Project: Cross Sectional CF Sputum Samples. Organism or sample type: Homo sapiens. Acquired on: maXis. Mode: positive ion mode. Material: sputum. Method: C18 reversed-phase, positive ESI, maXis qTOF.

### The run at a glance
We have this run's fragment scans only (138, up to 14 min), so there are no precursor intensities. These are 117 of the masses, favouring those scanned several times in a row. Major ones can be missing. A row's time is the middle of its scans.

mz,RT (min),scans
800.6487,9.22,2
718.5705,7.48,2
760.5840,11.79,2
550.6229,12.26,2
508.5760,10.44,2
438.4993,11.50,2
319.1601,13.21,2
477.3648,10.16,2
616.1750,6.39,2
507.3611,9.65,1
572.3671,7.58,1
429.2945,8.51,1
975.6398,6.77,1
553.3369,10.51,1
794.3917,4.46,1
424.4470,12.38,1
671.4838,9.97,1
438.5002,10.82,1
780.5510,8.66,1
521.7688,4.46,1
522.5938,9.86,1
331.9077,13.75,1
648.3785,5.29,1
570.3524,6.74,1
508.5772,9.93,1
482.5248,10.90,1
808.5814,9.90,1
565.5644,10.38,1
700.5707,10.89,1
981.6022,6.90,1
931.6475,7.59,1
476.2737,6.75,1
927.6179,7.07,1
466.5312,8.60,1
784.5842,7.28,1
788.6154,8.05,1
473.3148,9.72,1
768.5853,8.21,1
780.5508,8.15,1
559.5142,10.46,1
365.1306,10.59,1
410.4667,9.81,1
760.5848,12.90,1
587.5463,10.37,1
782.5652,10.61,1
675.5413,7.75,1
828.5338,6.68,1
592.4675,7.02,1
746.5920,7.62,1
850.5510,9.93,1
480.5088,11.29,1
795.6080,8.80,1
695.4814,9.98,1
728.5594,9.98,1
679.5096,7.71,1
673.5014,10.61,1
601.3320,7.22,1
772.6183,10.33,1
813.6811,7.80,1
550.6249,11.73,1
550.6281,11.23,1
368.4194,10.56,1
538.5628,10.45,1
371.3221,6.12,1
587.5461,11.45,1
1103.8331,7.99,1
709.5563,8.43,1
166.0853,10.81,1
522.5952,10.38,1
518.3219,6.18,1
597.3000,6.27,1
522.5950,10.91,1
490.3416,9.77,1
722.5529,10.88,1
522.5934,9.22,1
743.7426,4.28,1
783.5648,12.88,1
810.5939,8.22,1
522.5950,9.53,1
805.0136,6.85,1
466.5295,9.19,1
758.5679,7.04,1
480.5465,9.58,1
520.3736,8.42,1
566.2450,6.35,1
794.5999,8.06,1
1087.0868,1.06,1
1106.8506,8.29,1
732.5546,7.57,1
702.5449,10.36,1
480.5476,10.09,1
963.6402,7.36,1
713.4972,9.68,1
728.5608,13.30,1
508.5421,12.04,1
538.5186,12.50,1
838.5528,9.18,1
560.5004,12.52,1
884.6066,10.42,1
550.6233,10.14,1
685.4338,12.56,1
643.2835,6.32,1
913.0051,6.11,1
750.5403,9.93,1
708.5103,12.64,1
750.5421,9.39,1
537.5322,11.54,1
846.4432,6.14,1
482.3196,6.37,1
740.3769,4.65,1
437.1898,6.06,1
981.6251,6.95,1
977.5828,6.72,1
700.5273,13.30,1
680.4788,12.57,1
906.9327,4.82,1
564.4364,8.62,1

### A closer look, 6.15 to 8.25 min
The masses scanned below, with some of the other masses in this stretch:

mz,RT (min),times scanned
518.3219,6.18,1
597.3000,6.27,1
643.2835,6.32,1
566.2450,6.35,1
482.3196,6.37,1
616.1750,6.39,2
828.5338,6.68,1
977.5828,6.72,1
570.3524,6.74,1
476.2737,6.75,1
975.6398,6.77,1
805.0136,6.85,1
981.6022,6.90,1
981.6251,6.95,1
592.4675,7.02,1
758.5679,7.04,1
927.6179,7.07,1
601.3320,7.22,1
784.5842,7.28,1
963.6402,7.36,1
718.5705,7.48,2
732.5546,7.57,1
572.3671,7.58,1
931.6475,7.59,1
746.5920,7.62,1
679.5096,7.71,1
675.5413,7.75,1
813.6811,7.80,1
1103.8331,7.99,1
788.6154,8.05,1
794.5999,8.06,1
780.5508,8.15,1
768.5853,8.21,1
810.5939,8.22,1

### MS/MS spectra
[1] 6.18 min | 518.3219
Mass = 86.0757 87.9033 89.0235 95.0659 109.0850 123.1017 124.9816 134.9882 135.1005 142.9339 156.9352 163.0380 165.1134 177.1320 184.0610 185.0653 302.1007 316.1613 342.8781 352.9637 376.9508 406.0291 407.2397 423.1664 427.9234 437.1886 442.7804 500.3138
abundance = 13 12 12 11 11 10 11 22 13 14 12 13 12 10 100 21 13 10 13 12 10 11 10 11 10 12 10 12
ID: Tentative composition C26H49NO7P+. This scan alone may not settle the call.

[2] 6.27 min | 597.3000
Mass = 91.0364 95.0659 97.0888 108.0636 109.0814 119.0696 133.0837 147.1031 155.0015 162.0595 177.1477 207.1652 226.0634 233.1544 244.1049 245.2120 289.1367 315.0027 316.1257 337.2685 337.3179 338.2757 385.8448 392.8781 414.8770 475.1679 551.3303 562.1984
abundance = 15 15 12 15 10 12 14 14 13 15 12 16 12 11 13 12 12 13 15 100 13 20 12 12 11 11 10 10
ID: Tentative composition C27H50O12P+. This scan alone may not settle the call.

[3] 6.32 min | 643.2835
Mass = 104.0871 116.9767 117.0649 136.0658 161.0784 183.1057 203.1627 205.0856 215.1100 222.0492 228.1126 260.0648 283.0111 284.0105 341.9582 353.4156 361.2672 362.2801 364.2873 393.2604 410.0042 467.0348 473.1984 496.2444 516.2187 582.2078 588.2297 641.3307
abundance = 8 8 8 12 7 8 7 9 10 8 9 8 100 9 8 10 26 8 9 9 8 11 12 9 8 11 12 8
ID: Tentatively the lipid LPI 20:4 (C29H49O12P, [M+Na]+). This scan alone may not settle the call. Confidence 0.68.
Peak formulas, by exact mass:
588.2297 = C25H42NaO12P+•
393.2604 = C21H38NaO5+
205.0856 = C12H13O3+
203.1627 = C11H23O3+

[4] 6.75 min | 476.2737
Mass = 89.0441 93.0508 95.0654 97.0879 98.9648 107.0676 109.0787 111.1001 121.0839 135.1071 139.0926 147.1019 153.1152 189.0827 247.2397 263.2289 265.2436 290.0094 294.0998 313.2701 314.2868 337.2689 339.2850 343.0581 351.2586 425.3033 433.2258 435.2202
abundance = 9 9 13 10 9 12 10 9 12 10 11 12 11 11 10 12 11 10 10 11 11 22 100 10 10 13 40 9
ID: Likely the lipid LPE 16:0 (C21H44NO7P, [M+Na]+). This scan alone may not settle the call. Confidence 0.75.
Peak formulas, by exact mass:
339.2850 = C19H40NaO3+
337.2689 = C19H38NaO3+
147.1019 = C7H15O3+

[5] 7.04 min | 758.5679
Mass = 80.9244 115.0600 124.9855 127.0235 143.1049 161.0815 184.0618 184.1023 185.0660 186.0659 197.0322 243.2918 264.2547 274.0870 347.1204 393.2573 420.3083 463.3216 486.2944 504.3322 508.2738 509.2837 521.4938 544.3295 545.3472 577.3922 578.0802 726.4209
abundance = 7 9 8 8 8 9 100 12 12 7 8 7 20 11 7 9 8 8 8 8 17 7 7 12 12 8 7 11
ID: Tentative composition C42H81NO8P+. This scan alone may not settle the call.

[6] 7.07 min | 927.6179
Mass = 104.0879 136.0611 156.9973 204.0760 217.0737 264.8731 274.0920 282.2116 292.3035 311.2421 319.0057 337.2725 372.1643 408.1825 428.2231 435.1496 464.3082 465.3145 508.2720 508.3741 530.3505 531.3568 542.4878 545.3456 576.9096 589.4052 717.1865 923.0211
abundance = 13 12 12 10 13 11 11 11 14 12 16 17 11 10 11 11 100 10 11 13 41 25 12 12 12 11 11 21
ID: Tentative composition C46H93N2O12P2+. This ion alone may not settle the call. Confidence 0.58.
Peak formulas, by exact mass:
508.3741 = C26H55NO6P+
428.2231 = C28H30NO3+
337.2725 = C21H37O3+
136.0611 = C4H10NO4+

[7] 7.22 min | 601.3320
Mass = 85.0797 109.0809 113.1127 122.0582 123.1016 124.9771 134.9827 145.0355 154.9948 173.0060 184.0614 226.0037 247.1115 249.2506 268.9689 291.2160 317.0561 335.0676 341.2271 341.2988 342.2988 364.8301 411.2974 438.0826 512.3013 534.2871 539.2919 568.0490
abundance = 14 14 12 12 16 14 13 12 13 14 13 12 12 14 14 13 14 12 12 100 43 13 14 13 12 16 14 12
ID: Tentative composition C27H54O12P+. This scan alone may not settle the call.

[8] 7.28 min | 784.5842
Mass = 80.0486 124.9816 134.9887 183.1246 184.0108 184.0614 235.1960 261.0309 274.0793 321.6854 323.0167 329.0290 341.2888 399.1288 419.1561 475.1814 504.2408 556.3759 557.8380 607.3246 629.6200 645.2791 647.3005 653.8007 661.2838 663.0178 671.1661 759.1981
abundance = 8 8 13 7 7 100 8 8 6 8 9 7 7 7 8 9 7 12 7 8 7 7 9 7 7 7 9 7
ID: Likely the lipid PC 36:3 (C44H82NO8P, [M+H]+). Confidence 0.75.
Peak formulas, by exact mass:
629.6200 = C43H81O2+
556.3759 = C30H55NO6P+
261.0309 = C13H10O4P+
80.0486 = C5H6N+

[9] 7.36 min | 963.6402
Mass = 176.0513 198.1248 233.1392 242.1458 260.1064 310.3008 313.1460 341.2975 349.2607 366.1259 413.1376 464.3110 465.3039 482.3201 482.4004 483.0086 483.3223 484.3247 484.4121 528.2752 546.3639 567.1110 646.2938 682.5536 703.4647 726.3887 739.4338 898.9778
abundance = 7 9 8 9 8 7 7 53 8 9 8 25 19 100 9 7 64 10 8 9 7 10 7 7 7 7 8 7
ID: Tentative composition C46H97N2O14P2+. This scan alone may not settle the call. Confidence 0.78.
Peak formulas, by exact mass:
703.4647 = C34H73O10P2+
546.3639 = C28H52NO9+
464.3110 = C23H47NO6P+
233.1392 = C11H21O5+
198.1248 = C7H21NO3P+

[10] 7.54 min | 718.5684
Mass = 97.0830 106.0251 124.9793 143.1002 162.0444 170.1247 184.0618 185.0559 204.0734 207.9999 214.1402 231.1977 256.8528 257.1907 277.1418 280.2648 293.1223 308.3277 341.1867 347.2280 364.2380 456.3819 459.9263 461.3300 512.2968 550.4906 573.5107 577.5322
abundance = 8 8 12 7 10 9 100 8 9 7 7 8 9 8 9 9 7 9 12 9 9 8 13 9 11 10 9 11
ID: Tentative composition C40H81NO7P+. This scan alone may not settle the call.

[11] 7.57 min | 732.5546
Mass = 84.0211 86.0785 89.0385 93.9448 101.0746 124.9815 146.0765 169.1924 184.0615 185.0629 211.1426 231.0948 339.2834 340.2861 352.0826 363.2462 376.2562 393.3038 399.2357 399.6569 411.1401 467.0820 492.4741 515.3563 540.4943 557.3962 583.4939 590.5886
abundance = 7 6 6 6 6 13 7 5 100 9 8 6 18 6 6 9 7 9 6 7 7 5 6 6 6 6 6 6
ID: Tentative composition C40H79NO8P+. Confidence 0.61.
Peak formulas, by exact mass:
590.5886 = C39H76NO2+
557.3962 = C31H58O6P+
492.4741 = C32H62NO2+
89.0385 = C7H5+

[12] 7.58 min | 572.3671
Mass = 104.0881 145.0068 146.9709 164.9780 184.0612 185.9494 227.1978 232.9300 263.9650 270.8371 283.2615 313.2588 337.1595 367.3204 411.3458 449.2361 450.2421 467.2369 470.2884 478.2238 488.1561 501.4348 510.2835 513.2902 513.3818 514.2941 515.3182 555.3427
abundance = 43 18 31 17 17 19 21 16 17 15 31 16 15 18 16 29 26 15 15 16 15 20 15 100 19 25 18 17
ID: Tentative composition C28H56NNaO7P+.

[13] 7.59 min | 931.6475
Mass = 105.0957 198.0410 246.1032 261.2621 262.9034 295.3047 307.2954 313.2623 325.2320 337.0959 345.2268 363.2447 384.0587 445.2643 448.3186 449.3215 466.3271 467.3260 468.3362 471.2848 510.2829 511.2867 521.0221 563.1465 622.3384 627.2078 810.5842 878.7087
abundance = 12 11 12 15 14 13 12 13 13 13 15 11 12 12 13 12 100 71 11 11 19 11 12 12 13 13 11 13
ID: Ion formula C46H97N2O12P2+; adduct and structure open. This scan alone may not settle the call. Confidence 0.90.
Peak formulas, by exact mass:
466.3271 = C23H49NO6P+
345.2268 = C18H33O6+
325.2320 = C14H33N2O6+
313.2623 = C21H33N2+
198.0410 = C8H8NO5+

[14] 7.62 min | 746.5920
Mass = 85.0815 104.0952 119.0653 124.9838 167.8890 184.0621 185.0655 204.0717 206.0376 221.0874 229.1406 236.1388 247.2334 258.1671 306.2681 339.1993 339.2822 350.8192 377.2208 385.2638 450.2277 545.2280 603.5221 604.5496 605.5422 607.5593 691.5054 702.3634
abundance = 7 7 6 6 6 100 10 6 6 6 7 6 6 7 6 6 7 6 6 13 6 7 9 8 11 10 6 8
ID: Unassigned.

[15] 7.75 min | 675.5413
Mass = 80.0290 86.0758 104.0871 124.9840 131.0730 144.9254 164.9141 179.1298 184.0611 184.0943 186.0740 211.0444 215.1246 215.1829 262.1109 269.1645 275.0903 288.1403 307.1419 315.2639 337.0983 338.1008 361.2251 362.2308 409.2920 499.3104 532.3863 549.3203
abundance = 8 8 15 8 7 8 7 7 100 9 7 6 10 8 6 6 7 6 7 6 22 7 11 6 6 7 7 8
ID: Ion formula C37H76N2O6P+; adduct and structure open. This scan alone may not settle the call.

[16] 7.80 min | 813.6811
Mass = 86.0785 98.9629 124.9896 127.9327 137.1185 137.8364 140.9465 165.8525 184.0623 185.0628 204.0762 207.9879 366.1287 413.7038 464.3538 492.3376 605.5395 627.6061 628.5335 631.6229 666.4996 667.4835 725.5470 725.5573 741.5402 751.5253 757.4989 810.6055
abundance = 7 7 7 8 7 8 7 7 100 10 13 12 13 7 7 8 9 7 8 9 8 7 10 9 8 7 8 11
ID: Tentatively the lipid SM 42:2;O2 (C47H93N2O6P, [M+H]+). This scan alone may not settle the call. Confidence 0.67.

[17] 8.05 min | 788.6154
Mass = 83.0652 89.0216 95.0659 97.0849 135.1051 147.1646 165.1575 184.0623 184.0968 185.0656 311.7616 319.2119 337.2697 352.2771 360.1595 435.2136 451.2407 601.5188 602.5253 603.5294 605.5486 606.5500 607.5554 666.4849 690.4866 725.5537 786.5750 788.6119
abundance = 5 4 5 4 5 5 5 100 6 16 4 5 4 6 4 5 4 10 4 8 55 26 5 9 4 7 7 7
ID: Tentative composition C44H87NO8P+. Some main peaks are unassigned, so the spectrum may be mixed.

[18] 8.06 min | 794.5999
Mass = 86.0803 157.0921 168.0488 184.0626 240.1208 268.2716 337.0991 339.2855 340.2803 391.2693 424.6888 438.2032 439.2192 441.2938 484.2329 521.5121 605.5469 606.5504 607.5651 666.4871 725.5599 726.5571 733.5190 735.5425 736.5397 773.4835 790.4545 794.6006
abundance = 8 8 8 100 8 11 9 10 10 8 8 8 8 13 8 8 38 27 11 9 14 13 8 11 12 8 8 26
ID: Tentative composition C46H85NO7P+. This scan alone may not settle the call.

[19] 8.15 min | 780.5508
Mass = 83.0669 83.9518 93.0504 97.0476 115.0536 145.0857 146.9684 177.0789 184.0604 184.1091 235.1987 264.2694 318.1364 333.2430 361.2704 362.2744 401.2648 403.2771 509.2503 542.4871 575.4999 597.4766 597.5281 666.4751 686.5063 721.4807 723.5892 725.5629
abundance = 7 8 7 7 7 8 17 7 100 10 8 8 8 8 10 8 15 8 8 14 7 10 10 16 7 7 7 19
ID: Tentative composition C42H80NNaO8P+. Confidence 0.69.
Peak formulas, by exact mass:
721.4807 = C39H71NaO8P+
686.5063 = C36H74NNaO7P+
597.5281 = C40H69O3+
361.2704 = C21H38NaO3+
333.2430 = C21H33O3+
264.2694 = C18H34N+
145.0857 = C7H13O3+
115.0536 = C9H7+

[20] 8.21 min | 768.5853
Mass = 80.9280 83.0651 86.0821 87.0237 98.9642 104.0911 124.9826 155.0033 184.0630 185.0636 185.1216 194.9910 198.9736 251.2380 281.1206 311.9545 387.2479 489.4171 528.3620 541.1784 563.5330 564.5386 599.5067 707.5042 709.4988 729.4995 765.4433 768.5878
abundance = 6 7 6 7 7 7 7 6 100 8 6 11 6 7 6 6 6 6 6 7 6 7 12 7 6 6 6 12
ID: Tentative composition C44H83NO7P+. This scan alone may not settle the call.

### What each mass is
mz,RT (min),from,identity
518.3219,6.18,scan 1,tentatively C26H49NO7P+
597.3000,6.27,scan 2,tentatively C27H50O12P+
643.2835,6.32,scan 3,"tentatively LPI 20:4, C29H49O12P [M+Na]+"
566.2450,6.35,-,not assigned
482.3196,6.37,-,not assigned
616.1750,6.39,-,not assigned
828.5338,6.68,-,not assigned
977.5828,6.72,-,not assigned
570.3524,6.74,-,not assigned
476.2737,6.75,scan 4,"likely LPE 16:0, C21H44NO7P [M+Na]+"
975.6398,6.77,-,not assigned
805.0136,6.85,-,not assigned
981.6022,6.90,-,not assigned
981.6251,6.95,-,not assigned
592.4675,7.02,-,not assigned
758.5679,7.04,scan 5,tentatively C42H81NO8P+
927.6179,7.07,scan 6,tentatively C46H93N2O12P2+
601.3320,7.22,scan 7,tentatively C27H54O12P+
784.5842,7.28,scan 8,"likely PC 36:3, C44H82NO8P [M+H]+"
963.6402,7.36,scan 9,tentatively C46H97N2O14P2+
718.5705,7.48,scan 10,tentatively C40H81NO7P+
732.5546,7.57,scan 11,tentatively C40H79NO8P+
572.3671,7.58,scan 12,tentatively C28H56NNaO7P+
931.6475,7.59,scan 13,probably C46H97N2O12P2+
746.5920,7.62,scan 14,not assigned
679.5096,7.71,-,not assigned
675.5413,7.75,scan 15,probably C37H76N2O6P+
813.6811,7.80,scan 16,"tentatively SM 42:2;O2, C47H93N2O6P [M+H]+"
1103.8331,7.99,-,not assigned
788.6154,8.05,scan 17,tentatively C44H87NO8P+ (the spectrum may be mixed)
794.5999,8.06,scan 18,tentatively C46H85NO7P+
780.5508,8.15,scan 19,tentatively C42H80NNaO8P+
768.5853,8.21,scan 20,tentatively C44H83NO7P+
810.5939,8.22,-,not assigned